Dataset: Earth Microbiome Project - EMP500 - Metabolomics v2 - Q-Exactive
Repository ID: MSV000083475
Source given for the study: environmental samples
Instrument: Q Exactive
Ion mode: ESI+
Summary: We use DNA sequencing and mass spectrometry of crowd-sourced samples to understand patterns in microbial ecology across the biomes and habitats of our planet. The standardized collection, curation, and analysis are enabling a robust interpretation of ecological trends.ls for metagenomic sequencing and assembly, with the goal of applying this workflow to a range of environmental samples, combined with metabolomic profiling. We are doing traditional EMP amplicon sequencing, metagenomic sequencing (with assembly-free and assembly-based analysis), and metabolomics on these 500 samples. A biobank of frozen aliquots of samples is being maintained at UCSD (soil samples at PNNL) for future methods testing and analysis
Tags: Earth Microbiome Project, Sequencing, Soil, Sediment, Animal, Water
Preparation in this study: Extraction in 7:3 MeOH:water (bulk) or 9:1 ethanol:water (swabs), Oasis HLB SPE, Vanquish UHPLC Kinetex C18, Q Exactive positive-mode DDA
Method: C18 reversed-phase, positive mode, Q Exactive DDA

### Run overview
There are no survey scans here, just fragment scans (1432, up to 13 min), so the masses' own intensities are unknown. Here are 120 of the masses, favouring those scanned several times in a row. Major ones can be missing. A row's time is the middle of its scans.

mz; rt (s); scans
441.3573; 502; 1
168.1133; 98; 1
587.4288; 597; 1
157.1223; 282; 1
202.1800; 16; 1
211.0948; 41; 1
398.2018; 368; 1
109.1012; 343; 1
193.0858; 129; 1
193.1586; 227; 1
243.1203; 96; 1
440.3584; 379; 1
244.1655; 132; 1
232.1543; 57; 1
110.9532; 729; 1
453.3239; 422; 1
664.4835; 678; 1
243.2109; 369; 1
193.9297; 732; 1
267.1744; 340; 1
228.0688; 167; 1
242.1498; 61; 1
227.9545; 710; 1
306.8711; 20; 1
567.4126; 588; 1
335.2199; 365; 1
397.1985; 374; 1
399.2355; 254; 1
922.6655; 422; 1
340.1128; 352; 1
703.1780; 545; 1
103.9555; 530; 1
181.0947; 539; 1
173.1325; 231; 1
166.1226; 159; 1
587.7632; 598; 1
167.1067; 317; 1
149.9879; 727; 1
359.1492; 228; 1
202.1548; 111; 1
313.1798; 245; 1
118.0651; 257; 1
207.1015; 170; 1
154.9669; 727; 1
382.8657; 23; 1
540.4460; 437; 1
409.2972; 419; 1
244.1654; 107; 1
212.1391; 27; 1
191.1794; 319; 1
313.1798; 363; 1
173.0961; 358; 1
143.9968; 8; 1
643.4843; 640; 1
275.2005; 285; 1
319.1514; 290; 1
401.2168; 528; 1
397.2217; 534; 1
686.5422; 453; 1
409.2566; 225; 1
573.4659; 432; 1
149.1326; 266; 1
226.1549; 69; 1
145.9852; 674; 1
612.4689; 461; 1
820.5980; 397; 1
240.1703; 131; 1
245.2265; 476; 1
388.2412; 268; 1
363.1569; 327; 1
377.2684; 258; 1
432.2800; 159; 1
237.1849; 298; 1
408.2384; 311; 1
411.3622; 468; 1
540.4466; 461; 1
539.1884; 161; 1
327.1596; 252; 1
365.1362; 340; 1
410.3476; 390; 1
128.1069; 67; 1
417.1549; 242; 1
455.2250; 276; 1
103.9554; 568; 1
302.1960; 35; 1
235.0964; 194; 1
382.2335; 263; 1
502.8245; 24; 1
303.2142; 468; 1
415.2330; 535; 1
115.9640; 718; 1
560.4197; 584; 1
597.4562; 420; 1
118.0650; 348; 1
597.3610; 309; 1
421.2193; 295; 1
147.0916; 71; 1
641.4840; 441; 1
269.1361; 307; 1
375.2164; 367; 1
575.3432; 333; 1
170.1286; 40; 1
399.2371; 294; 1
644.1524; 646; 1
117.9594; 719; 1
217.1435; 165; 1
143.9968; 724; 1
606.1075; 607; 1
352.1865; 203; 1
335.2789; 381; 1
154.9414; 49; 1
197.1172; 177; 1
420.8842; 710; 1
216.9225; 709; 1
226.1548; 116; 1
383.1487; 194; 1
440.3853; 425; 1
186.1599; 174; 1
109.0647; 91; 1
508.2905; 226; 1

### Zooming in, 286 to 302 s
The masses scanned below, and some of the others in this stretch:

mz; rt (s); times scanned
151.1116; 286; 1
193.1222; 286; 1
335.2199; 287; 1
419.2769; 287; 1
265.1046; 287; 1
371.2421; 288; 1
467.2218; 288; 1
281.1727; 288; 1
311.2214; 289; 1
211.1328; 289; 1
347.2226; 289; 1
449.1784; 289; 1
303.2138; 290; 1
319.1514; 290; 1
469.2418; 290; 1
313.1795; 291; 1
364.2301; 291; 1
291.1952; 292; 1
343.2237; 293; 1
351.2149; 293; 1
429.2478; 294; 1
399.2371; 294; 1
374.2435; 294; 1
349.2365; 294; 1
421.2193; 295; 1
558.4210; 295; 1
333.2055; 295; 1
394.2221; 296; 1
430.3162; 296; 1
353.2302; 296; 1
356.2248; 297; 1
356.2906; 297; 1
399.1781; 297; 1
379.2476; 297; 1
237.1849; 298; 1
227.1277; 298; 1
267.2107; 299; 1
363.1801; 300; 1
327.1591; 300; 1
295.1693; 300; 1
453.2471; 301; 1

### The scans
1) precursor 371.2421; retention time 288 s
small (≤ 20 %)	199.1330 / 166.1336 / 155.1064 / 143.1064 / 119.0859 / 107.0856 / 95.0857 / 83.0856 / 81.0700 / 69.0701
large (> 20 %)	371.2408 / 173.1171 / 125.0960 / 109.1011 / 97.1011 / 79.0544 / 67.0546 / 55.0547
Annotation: Likely formula C20H34O6 ([M+H]+, ion C20H35O6+).
Assigned peaks: 55.0547 C4H7+ | 67.0546 C5H7+ | 69.0701 C5H9+ | 79.0544 C6H7+ | 81.0700 C6H9+ | 83.0856 C6H11+ | 95.0857 C7H11+ | 97.1011 C7H13+ | 107.0856 C8H11+ | 109.1011 C8H13+ | 119.0859 C9H11+ | 125.0960 C8H13O+ | 143.1064 C8H15O2+ | 155.1064 C9H15O2+ | 173.1171 C9H17O3+ | 199.1330 C11H19O3+ | 371.2408 precursor

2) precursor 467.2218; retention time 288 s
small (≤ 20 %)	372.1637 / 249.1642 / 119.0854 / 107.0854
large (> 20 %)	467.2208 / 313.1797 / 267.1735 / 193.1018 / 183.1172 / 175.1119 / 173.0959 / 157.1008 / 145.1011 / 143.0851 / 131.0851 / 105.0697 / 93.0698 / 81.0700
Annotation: Low-mass fragments fit 157.1008 C12H13+, 145.1011 C11H13+, 143.0851 C11H11+, 131.0851 C10H11+, 119.0854 C9H11+, 107.0854 C8H11+, 105.0697 C8H9+, 93.0698 C7H9+, 81.0700 C6H9+.

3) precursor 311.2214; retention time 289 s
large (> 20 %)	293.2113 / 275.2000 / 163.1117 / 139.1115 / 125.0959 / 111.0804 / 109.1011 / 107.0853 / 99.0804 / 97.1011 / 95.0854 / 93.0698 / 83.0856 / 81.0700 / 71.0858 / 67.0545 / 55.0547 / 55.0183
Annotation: Ion formula C18H31O4+; adduct and structure open.
Assigned peaks: 55.0183 C3H3O+ | 55.0547 C4H7+ | 67.0545 C5H7+ | 71.0858 C5H11+ | 81.0700 C6H9+ | 83.0856 C6H11+ | 93.0698 C7H9+ | 95.0854 C7H11+ | 97.1011 C7H13+ | 99.0804 C6H11O+ | 107.0853 C8H11+ | 109.1011 C8H13+ | 111.0804 C7H11O+ | 125.0959 C8H13O+ | 139.1115 C9H15O+ | 163.1117 C11H15O+ | 275.2000 C18H27O2+ (loss of 2 H2O) | 293.2113 C18H29O3+ (loss of H2O)

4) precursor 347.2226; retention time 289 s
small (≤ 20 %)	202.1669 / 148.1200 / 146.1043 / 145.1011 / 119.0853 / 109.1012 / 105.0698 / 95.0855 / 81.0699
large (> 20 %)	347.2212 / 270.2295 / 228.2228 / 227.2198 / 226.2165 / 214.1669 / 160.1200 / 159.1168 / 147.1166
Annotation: Best ion formula, uncertain: C21H31O4+. Some main peaks are unassigned, so the spectrum may be mixed.

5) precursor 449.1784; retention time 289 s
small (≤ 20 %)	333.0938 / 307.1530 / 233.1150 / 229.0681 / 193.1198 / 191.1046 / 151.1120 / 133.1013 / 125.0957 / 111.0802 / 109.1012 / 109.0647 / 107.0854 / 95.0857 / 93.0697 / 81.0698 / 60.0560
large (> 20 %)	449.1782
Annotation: Best ion formula, uncertain: C21H30NaO9+.
Assigned peaks: 81.0698 C6H9+ | 93.0697 C7H9+ | 95.0857 C7H11+ | 107.0854 C8H11+ | 109.0647 C7H9O+ | 109.1012 C8H13+ | 111.0802 C7H11O+ | 125.0957 C8H13O+ | 133.1013 C10H13+ | 151.1120 C10H15O+ | 191.1046 C10H16NaO2+ | 193.1198 C10H18NaO2+ | 229.0681 C8H14NaO6+ | 233.1150 C12H18NaO3+ | 307.1530 C17H23O5+ | 333.0938 C15H18NaO7+ | 449.1782 precursor

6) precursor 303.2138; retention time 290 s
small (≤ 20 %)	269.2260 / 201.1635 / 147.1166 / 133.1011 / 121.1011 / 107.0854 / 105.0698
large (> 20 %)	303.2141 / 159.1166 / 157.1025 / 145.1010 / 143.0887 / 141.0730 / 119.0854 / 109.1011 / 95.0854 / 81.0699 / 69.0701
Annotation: Candidate ion formulas, none certain: C20H31S+ 0.82. Assuming C20H31S+: assigned product ions: 269.2260 C20H29+, 201.1635 C15H21+, 159.1166 C12H15+, 147.1166 C11H15+, 145.1010 C11H13+, 143.0887 C8H15S+, 141.0730 C8H13S+, 133.1011 C10H13+, 121.1011 C9H13+, 119.0854 C9H11+, 109.1011 C8H13+, 107.0854 C8H11+, 105.0698 C8H9+, 95.0854 C7H11+, 81.0699 C6H9+, 69.0701 C5H9+. Mass differences fit H2S to 269.2260.

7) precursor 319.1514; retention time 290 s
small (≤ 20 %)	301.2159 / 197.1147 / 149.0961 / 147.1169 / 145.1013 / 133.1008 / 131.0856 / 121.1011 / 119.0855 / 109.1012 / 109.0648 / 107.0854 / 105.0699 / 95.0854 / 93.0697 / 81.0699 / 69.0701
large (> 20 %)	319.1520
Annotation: Best ion formula, uncertain: C16H24NaO5+.
Assigned peaks: 69.0701 C5H9+ | 81.0699 C6H9+ | 93.0697 C7H9+ | 95.0854 C7H11+ | 105.0699 C8H9+ | 107.0854 C8H11+ | 109.0648 C7H9O+ | 109.1012 C8H13+ | 119.0855 C9H11+ | 121.1011 C9H13+ | 131.0856 C10H11+ | 133.1008 C10H13+ | 145.1013 C11H13+ | 147.1169 C11H15+ | 149.0961 C10H13O+ | 197.1147 C9H18NaO3+ | 319.1520 precursor

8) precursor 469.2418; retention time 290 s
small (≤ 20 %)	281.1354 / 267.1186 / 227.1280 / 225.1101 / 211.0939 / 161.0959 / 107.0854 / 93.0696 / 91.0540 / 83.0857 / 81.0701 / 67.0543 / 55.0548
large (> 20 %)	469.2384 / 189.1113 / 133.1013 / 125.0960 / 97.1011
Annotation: Best ion formula, uncertain: C22H38NaO9+.
Assigned peaks: 55.0548 C4H7+ | 67.0543 C5H7+ | 81.0701 C6H9+ | 83.0857 C6H11+ | 91.0540 C7H7+ | 93.0696 C7H9+ | 97.1011 C7H13+ | 107.0854 C8H11+ | 125.0960 C8H13O+ | 133.1013 C10H13+ | 161.0959 C11H13O+ | 189.1113 C9H17O4+ | 211.0939 C9H16NaO4+ | 225.1101 C10H18NaO4+ | 227.1280 C12H19O4+ | 281.1354 C13H22NaO5+ | 469.2384 precursor

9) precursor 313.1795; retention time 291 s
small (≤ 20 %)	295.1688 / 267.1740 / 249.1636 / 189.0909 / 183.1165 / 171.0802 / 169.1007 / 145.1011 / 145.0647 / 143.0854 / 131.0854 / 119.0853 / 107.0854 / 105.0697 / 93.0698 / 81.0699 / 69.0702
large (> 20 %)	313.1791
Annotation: Ion formula C20H25O3+; adduct and structure open.
Assigned peaks: 69.0702 C5H9+ | 81.0699 C6H9+ | 93.0698 C7H9+ | 105.0697 C8H9+ | 107.0854 C8H11+ | 119.0853 C9H11+ | 131.0854 C10H11+ | 143.0854 C11H11+ | 145.0647 C10H9O+ | 145.1011 C11H13+ | 169.1007 C13H13+ | 171.0802 C12H11O+ | 183.1165 C14H15+ | 189.0909 C12H13O2+ | 249.1636 C19H21+ (loss of CH2O2 + H2O) | 267.1740 C19H23O+ (loss of CH2O2) | 295.1688 C20H23O2+ (loss of H2O) | 313.1791 precursor

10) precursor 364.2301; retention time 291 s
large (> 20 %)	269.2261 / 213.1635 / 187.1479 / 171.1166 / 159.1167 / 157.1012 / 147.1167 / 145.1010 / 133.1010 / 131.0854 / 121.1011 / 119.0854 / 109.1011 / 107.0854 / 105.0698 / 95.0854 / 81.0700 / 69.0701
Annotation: Formula C21H33NO2S ([M+H]+), rings plus double bonds: 6. No structure assigned.
Assigned peaks: 69.0701 C5H9+ | 81.0700 C6H9+ | 95.0854 C7H11+ | 105.0698 C8H9+ | 107.0854 C8H11+ | 109.1011 C8H13+ | 119.0854 C9H11+ | 121.1011 C9H13+ | 131.0854 C10H11+ | 133.1010 C10H13+ | 145.1010 C11H13+ | 147.1167 C11H15+ | 157.1012 C12H13+ | 159.1167 C12H15+ | 171.1166 C13H15+ | 187.1479 C14H19+ | 213.1635 C16H21+ | 269.2261 C20H29+ (loss of CH5NO2S)

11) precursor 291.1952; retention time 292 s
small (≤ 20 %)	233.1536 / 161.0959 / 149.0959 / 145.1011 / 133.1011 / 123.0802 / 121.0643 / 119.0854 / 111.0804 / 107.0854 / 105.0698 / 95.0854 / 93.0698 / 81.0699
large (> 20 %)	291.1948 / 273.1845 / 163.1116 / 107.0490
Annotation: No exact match. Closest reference: FA 18:4;O ([M+H-H2O]+ 275.2006), shifted by +15.9949 (+O). Ion formula C18H27O3+. The formula is firmer than the structure.
Assigned peaks: 81.0699 C6H9+ | 93.0698 C7H9+ | 95.0854 C7H11+ | 105.0698 C8H9+ | 107.0490 C7H7O+ | 107.0854 C8H11+ | 111.0804 C7H11O+ | 119.0854 C9H11+ | 121.0643 C8H9O+ | 123.0802 C8H11O+ | 133.1011 C10H13+ | 145.1011 C11H13+ | 149.0959 C10H13O+ | 161.0959 C11H13O+ | 163.1116 C11H15O+ | 273.1845 C18H25O2+ (loss of H2O) | 291.1948 precursor

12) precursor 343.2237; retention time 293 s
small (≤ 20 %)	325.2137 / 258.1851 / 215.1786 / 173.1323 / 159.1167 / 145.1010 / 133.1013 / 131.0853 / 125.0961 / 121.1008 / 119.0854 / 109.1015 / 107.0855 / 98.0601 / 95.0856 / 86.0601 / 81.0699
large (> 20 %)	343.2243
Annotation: Best ion formula, uncertain: C20H32NaO3+. Another ion of the same compound would help confirm this.
Assigned peaks: 81.0699 C6H9+ | 95.0856 C7H11+ | 107.0855 C8H11+ | 109.1015 C8H13+ | 119.0854 C9H11+ | 121.1008 C9H13+ | 125.0961 C8H13O+ | 131.0853 C10H11+ | 133.1013 C10H13+ | 145.1010 C11H13+ | 159.1167 C12H15+ | 173.1323 C13H17+ | 215.1786 C16H23+ | 325.2137 C20H30NaO2+ (loss of H2O) | 343.2243 precursor

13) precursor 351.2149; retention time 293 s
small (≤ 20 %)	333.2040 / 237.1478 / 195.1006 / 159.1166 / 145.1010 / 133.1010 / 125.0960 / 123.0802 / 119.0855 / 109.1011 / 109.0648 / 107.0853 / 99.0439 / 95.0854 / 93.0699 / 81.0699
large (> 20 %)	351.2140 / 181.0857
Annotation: Best ion formula, uncertain: C18H32NaO5+. Another ion of the same compound would help confirm this.
Assigned peaks: 81.0699 C6H9+ | 93.0699 C7H9+ | 95.0854 C7H11+ | 99.0439 C5H7O2+ | 107.0853 C8H11+ | 109.0648 C7H9O+ | 109.1011 C8H13+ | 119.0855 C9H11+ | 123.0802 C8H11O+ | 125.0960 C8H13O+ | 133.1010 C10H13+ | 145.1010 C11H13+ | 159.1166 C12H15+ | 181.0857 C10H13O3+ | 195.1006 C11H15O3+ | 237.1478 C14H21O3+ | 333.2040 C18H30NaO4+ (loss of H2O) | 351.2140 precursor

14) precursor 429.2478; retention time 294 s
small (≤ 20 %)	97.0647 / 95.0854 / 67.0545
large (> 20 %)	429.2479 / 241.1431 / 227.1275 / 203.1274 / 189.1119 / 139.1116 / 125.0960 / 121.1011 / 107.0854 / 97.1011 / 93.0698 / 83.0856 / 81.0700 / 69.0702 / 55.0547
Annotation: Ion formula C22H37O8+; adduct and structure open.
Assigned peaks: 55.0547 C4H7+ | 67.0545 C5H7+ | 69.0702 C5H9+ | 81.0700 C6H9+ | 83.0856 C6H11+ | 93.0698 C7H9+ | 95.0854 C7H11+ | 97.0647 C6H9O+ | 97.1011 C7H13+ | 107.0854 C8H11+ | 121.1011 C9H13+ | 125.0960 C8H13O+ | 139.1116 C9H15O+ | 189.1119 C9H17O4+ | 203.1274 C10H19O4+ | 227.1275 C12H19O4+ | 241.1431 C13H21O4+ | 429.2479 precursor

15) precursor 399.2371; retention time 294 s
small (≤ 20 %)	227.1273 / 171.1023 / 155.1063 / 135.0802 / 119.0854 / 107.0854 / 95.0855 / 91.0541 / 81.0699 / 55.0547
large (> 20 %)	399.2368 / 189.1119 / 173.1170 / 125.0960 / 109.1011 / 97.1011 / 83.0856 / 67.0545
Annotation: Likely formula C21H34O7 ([M+H]+, ion C21H35O7+).
Assigned peaks: 55.0547 C4H7+ | 67.0545 C5H7+ | 81.0699 C6H9+ | 83.0856 C6H11+ | 91.0541 C7H7+ | 95.0855 C7H11+ | 97.1011 C7H13+ | 107.0854 C8H11+ | 109.1011 C8H13+ | 119.0854 C9H11+ | 125.0960 C8H13O+ | 135.0802 C9H11O+ | 155.1063 C9H15O2+ | 171.1023 C9H15O3+ | 173.1170 C9H17O3+ | 189.1119 C9H17O4+ | 227.1273 C12H19O4+ | 399.2368 precursor

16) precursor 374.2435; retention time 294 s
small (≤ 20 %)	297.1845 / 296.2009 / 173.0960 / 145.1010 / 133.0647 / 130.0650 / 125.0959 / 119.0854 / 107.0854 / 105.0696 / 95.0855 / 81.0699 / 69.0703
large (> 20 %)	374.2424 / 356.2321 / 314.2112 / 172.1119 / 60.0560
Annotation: Likely formula C21H31N3O3 ([M+H]+, ion C21H32N3O3+).
Assigned peaks: 69.0703 C5H9+ | 81.0699 C6H9+ | 95.0855 C7H11+ | 105.0696 C8H9+ | 107.0854 C8H11+ | 119.0854 C9H11+ | 125.0959 C8H13O+ | 130.0650 C9H8N+ | 133.0647 C9H9O+ | 145.1010 C11H13+ | 172.1119 C12H14N+ | 173.0960 C12H13O+ | 296.2009 C20H26NO+ (loss of CH6N2O2) | 297.1845 C20H25O2+ (loss of CH7N3O) | 314.2112 C20H28NO2+ (loss of CH4N2O) | 356.2321 C21H30N3O2+ (loss of H2O) | 374.2424 precursor

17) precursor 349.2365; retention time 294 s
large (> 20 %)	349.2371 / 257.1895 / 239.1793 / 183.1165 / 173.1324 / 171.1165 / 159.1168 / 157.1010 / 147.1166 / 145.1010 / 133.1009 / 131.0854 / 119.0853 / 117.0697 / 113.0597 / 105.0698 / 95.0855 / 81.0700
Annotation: Ion formula C21H33O4+; adduct and structure open.
Assigned peaks: 81.0700 C6H9+ | 95.0855 C7H11+ | 105.0698 C8H9+ | 113.0597 C6H9O2+ | 117.0697 C9H9+ | 119.0853 C9H11+ | 131.0854 C10H11+ | 133.1009 C10H13+ | 145.1010 C11H13+ | 147.1166 C11H15+ | 157.1010 C12H13+ | 159.1168 C12H15+ | 171.1165 C13H15+ | 173.1324 C13H17+ | 183.1165 C14H15+ | 239.1793 C18H23+ | 257.1895 C18H25O+ (loss of C3H8O3) | 349.2371 precursor

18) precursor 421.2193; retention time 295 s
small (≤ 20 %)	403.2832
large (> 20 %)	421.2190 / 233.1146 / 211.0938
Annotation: Elutes with scan 15, and the two masses fit one molecule, C21H34O7, as [M+H]+ there and [M+Na]+ here. The ion is then C21H34NaO7+.
Assigned peaks: 211.0938 C9H16NaO4+ | 233.1146 C12H18NaO3+ | 421.2190 precursor

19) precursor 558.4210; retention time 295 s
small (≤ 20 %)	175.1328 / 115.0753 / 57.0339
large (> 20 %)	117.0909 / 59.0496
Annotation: [M+NH4]+ of C27H56O10: PPG (9), CC(O)COC(C)COC(C)COC(C)COC(C)COC(C)COC(C)COC(C)COC(C)CO. Likely class: Organooxygen compounds.
Candidates for C27H56O10 [M+NH4]+, with the chance of each: PPG (9), CC(O)COC(C)COC(C)COC(C)COC(C)COC(C)COC(C)COC(C)COC(C)CO, p=97% | none of these, p=3%
Assigned peaks: 57.0339 C3H5O+ | 59.0496 C3H7O+ | 115.0753 C6H11O2+ | 117.0909 C6H13O2+ | 175.1328 C9H19O3+

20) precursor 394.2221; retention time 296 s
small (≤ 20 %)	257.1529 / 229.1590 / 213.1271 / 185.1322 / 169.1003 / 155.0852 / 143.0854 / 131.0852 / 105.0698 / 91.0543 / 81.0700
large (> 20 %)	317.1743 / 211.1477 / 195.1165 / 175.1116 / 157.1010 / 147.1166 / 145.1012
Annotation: Likely formula C21H28O6 ([M+NH4]+, ion C21H32NO6+).
Assigned peaks: 81.0700 C6H9+ | 91.0543 C7H7+ | 105.0698 C8H9+ | 131.0852 C10H11+ | 143.0854 C11H11+ | 145.1012 C11H13+ | 147.1166 C11H15+ | 155.0852 C12H11+ | 157.1010 C12H13+ | 169.1003 C13H13+ | 175.1116 C12H15O+ | 185.1322 C14H17+ | 195.1165 C15H15+ | 211.1477 C16H19+ | 213.1271 C15H17O+ | 229.1590 C16H21O+ | 257.1529 C17H21O2+ | 317.1743 C19H25O4+ (loss of C2H7NO2)

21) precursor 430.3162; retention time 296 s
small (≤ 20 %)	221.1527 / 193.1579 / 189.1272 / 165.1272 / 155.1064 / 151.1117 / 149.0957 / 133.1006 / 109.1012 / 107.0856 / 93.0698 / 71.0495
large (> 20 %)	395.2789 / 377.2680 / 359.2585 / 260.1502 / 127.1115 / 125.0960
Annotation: Likely formula C23H40O6 ([M+NH4]+, ion C23H44NO6+).
Assigned peaks: 71.0495 C4H7O+ | 93.0698 C7H9+ | 107.0856 C8H11+ | 109.1012 C8H13+ | 125.0960 C8H13O+ | 127.1115 C8H15O+ | 133.1006 C10H13+ | 149.0957 C10H13O+ | 151.1117 C10H15O+ | 155.1064 C9H15O2+ | 165.1272 C11H17O+ | 189.1272 C13H17O+ | 193.1579 C13H21O+ | 221.1527 C14H21O2+ | 359.2585 C23H35O3+ | 377.2680 C23H37O4+ (loss of 2 H2O + NH3) | 395.2789 C23H39O5+ (loss of H2O + NH3)

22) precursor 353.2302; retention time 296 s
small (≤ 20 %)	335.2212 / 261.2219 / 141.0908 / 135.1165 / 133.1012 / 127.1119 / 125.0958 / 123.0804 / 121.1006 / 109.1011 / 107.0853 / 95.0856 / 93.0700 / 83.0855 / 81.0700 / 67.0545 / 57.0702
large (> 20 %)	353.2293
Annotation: Likely formula C18H34O5 ([M+Na]+, ion C18H34NaO5+).
Assigned peaks: 57.0702 C4H9+ | 67.0545 C5H7+ | 81.0700 C6H9+ | 83.0855 C6H11+ | 93.0700 C7H9+ | 95.0856 C7H11+ | 107.0853 C8H11+ | 109.1011 C8H13+ | 121.1006 C9H13+ | 123.0804 C8H11O+ | 125.0958 C8H13O+ | 127.1119 C8H15O+ | 133.1012 C10H13+ | 135.1165 C10H15+ | 141.0908 C8H13O2+ | 261.2219 C18H29O+ | 353.2293 precursor

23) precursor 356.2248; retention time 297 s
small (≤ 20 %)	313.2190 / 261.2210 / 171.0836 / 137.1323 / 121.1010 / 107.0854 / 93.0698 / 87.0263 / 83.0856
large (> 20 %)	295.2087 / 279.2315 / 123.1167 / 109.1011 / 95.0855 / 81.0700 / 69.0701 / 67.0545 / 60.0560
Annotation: Ion formula C19H34NO3S+; adduct and structure open.
Assigned peaks: 67.0545 C5H7+ | 69.0701 C5H9+ | 81.0700 C6H9+ | 83.0856 C6H11+ | 87.0263 C4H7S+ | 93.0698 C7H9+ | 95.0855 C7H11+ | 107.0854 C8H11+ | 109.1011 C8H13+ | 121.1010 C9H13+ | 123.1167 C9H15+ | 137.1323 C10H17+ | 171.0836 C9H15OS+ | 261.2210 C18H29O+ (loss of CH5NO2S) | 279.2315 C18H31O2+ (loss of CH3NOS) | 295.2087 C18H31OS+ (loss of CH3NO2) | 313.2190 C18H33O2S+ (loss of HNCO)

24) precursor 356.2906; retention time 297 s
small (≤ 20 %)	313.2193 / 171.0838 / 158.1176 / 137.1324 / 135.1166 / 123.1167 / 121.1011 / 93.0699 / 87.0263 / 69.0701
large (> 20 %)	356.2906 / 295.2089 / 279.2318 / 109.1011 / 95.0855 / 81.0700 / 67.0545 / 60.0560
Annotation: Likely formula C19H37N3O3 ([M+H]+, ion C19H38N3O3+).
Candidates for C19H37N3O3 [M+H]+, with the chance of each: NC(N)=NCC(=CC(=O)O)CCCCCCCCCCCCCCO, p=11% | none of these, p=89%
Assigned peaks: 67.0545 C5H7+ | 69.0701 C5H9+ | 81.0700 C6H9+ | 93.0699 C7H9+ | 95.0855 C7H11+ | 109.1011 C8H13+ | 121.1011 C9H13+ | 123.1167 C9H15+ | 135.1166 C10H15+ | 137.1324 C10H17+ | 158.1176 C8H16NO2+ | 279.2318 C18H31O2+ (loss of CH7N3O) | 356.2906 precursor

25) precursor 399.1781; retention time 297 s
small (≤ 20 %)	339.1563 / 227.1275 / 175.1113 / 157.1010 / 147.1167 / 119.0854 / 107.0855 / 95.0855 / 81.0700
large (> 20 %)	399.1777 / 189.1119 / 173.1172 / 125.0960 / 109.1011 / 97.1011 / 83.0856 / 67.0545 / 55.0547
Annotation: Elutes with scan 20, and the two masses fit one molecule, C21H28O6, as [M+NH4]+ there and [M+Na]+ here. That would make the ion C21H28NaO6+.
Assigned peaks: 55.0547 C4H7+ | 67.0545 C5H7+ | 81.0700 C6H9+ | 83.0856 C6H11+ | 95.0855 C7H11+ | 97.1011 C7H13+ | 107.0855 C8H11+ | 109.1011 C8H13+ | 119.0854 C9H11+ | 125.0960 C8H13O+ | 147.1167 C11H15+ | 157.1010 C12H13+ | 173.1172 C9H17O3+ | 175.1113 C12H15O+ | 189.1119 C9H17O4+ | 227.1275 C12H19O4+ | 339.1563 C19H24NaO4+ (loss of C2H4O2) | 399.1777 precursor

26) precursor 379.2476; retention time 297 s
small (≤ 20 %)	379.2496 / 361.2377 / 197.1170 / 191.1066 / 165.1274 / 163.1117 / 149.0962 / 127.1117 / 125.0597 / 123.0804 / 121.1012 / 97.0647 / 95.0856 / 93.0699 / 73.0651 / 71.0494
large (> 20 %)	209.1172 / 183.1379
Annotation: Ion formula C22H35O5+; adduct and structure open.
Assigned peaks: 71.0494 C4H7O+ | 73.0651 C4H9O+ | 93.0699 C7H9+ | 95.0856 C7H11+ | 97.0647 C6H9O+ | 121.1012 C9H13+ | 123.0804 C8H11O+ | 125.0597 C7H9O2+ | 127.1117 C8H15O+ | 149.0962 C10H13O+ | 163.1117 C11H15O+ | 165.1274 C11H17O+ | 183.1379 C11H19O2+ | 191.1066 C12H15O2+ | 197.1170 C11H17O3+ | 209.1172 C12H17O3+ | 361.2377 C22H33O4+ (loss of H2O) | 379.2496 precursor

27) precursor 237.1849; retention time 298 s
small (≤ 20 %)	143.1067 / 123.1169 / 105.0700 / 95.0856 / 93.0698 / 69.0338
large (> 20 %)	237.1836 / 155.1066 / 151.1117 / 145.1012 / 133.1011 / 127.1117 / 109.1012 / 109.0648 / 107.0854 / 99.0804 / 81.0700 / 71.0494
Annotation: Ion formula C15H25O2+; adduct and structure open.
Assigned peaks: 69.0338 C4H5O+ | 71.0494 C4H7O+ | 81.0700 C6H9+ | 93.0698 C7H9+ | 95.0856 C7H11+ | 99.0804 C6H11O+ | 105.0700 C8H9+ | 107.0854 C8H11+ | 109.0648 C7H9O+ | 109.1012 C8H13+ | 123.1169 C9H15+ | 127.1117 C8H15O+ | 133.1011 C10H13+ | 143.1067 C8H15O2+ (loss of C7H10) | 151.1117 C10H15O+ (loss of C5H10O) | 155.1066 C9H15O2+ (loss of C6H10) | 237.1836 precursor

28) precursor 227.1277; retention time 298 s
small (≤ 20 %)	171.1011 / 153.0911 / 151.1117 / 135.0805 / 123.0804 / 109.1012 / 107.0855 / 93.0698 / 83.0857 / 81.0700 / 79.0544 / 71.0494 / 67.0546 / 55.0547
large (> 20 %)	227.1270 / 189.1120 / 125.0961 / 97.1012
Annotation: Ion formula C12H19O4+; adduct and structure open.
Assigned peaks: 55.0547 C4H7+ | 67.0546 C5H7+ | 71.0494 C4H7O+ | 79.0544 C6H7+ | 81.0700 C6H9+ | 83.0857 C6H11+ | 93.0698 C7H9+ | 97.1012 C7H13+ | 107.0855 C8H11+ | 109.1012 C8H13+ | 123.0804 C8H11O+ | 125.0961 C8H13O+ | 135.0805 C9H11O+ (loss of C3H8O3) | 151.1117 C10H15O+ (loss of C2H4O3) | 153.0911 C9H13O2+ (loss of C3H6O2) | 171.1011 C9H15O3+ (loss of C3H4O) | 189.1120 C9H17O4+ (loss of C3H2) | 227.1270 precursor

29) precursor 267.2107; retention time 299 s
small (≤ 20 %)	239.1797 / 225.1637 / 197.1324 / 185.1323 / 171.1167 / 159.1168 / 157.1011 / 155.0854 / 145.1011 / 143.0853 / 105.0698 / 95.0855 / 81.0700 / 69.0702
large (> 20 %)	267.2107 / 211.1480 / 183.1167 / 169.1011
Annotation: Ion formula C20H27+; adduct and structure open.
Assigned peaks: 69.0702 C5H9+ | 81.0700 C6H9+ | 95.0855 C7H11+ | 105.0698 C8H9+ | 143.0853 C11H11+ | 145.1011 C11H13+ | 155.0854 C12H11+ | 157.1011 C12H13+ | 159.1168 C12H15+ | 169.1011 C13H13+ (loss of C7H14) | 171.1167 C13H15+ (loss of C7H12) | 183.1167 C14H15+ (loss of C6H12) | 185.1323 C14H17+ (loss of C6H10) | 197.1324 C15H17+ (loss of C5H10) | 211.1480 C16H19+ (loss of C4H8) | 225.1637 C17H21+ (loss of C3H6) | 239.1797 C18H23+ (loss of C2H4) | 267.2107 precursor

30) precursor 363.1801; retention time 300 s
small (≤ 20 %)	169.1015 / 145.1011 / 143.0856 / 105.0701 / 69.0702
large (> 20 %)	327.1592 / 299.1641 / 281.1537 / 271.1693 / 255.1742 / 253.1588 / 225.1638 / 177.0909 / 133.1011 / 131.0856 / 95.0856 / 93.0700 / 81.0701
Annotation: Likely formula C20H26O6 ([M+H]+, ion C20H27O6+).
Assigned peaks: 69.0702 C5H9+ | 81.0701 C6H9+ | 93.0700 C7H9+ | 95.0856 C7H11+ | 105.0701 C8H9+ | 131.0856 C10H11+ | 133.1011 C10H13+ | 143.0856 C11H11+ | 145.1011 C11H13+ | 169.1015 C13H13+ | 177.0909 C11H13O2+ | 225.1638 C17H21+ | 253.1588 C18H21O+ | 255.1742 C18H23O+ | 271.1693 C18H23O2+ (loss of C2H4O4) | 281.1537 C19H21O2+ | 299.1641 C19H23O3+ (loss of CH2O2 + H2O) | 327.1592 C20H23O4+ (loss of 2 H2O)

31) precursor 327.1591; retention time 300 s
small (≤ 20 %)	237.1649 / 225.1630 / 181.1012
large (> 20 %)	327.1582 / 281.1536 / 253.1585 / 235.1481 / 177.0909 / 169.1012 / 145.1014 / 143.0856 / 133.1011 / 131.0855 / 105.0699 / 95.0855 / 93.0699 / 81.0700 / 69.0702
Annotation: Comes out with scan 30, and the two masses fit one molecule, C20H26O6, as [M+H]+ there and [M+H-2H2O]+ here. The ion is then C20H23O4+.
Assigned peaks: 69.0702 C5H9+ | 81.0700 C6H9+ | 93.0699 C7H9+ | 95.0855 C7H11+ | 105.0699 C8H9+ | 131.0855 C10H11+ | 133.1011 C10H13+ | 143.0856 C11H11+ | 145.1014 C11H13+ | 169.1012 C13H13+ | 177.0909 C11H13O2+ | 181.1012 C14H13+ | 225.1630 C17H21+ | 235.1481 C18H19+ (loss of C2H4O4) | 253.1585 C18H21O+ (loss of C2H2O3) | 281.1536 C19H21O2+ (loss of CH2O2) | 327.1582 precursor

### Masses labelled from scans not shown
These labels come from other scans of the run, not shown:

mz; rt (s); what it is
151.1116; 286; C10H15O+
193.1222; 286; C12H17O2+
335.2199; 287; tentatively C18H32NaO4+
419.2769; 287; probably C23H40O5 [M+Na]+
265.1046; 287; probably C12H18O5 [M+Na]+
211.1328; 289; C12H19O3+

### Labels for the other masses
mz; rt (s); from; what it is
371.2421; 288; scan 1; probably C20H34O6 [M+H]+
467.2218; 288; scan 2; no label
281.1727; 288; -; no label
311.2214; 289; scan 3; C18H31O4+
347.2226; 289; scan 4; tentatively C21H31O4+ (the spectrum may be mixed)
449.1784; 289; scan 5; tentatively C21H30NaO9+
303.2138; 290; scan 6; no label
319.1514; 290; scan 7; tentatively C16H24NaO5+
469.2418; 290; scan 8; tentatively C22H38NaO9+
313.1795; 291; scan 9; C20H25O3+
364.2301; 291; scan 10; probably C21H33NO2S [M+H]+
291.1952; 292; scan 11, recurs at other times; C18H27O3+ (perhaps background, or a peak's tail)
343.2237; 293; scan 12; tentatively C20H32NaO3+
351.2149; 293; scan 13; tentatively C18H32NaO5+
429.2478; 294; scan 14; C22H37O8+
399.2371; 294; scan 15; probably C21H34O7 [M+H]+
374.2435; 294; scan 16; probably C21H31N3O3 [M+H]+
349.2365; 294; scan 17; C21H33O4+
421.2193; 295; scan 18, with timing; probably [M+Na]+ of the molecule that gives 399.2371 (C21H34O7)
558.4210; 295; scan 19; PPG (9), C27H56O10 [M+NH4]+, usually a lab contaminant
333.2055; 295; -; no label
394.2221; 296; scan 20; probably C21H28O6 [M+NH4]+
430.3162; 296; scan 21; probably C23H40O6 [M+NH4]+
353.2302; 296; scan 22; probably C18H34O5 [M+Na]+
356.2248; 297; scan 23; C19H34NO3S+
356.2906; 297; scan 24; probably C19H37N3O3 [M+H]+
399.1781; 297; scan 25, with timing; probably [M+Na]+ of the molecule that gives 394.2221 (C21H28O6)
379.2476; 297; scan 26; C22H35O5+
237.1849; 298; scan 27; C15H25O2+
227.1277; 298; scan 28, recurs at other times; C12H19O4+ (perhaps background, or a peak's tail)
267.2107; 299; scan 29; C20H27+
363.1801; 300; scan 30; probably C20H26O6 [M+H]+
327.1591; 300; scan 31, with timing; probably [M+H-2H2O]+ of the molecule that gives 363.1801 (C20H26O6)
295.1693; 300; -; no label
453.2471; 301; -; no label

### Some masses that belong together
- At 294 s, 2 masses probably come from one molecule, C21H34O7: 399.2371 [M+H]+ and 421.2193 [M+Na]+.
- At 296 s, 2 masses probably come from one molecule, C21H28O6: 394.2221 [M+NH4]+ and 399.1781 [M+Na]+.
- At 300 s, 2 masses probably come from one molecule, C20H26O6: 363.1801 [M+H]+ and 327.1591 [M+H-2H2O]+.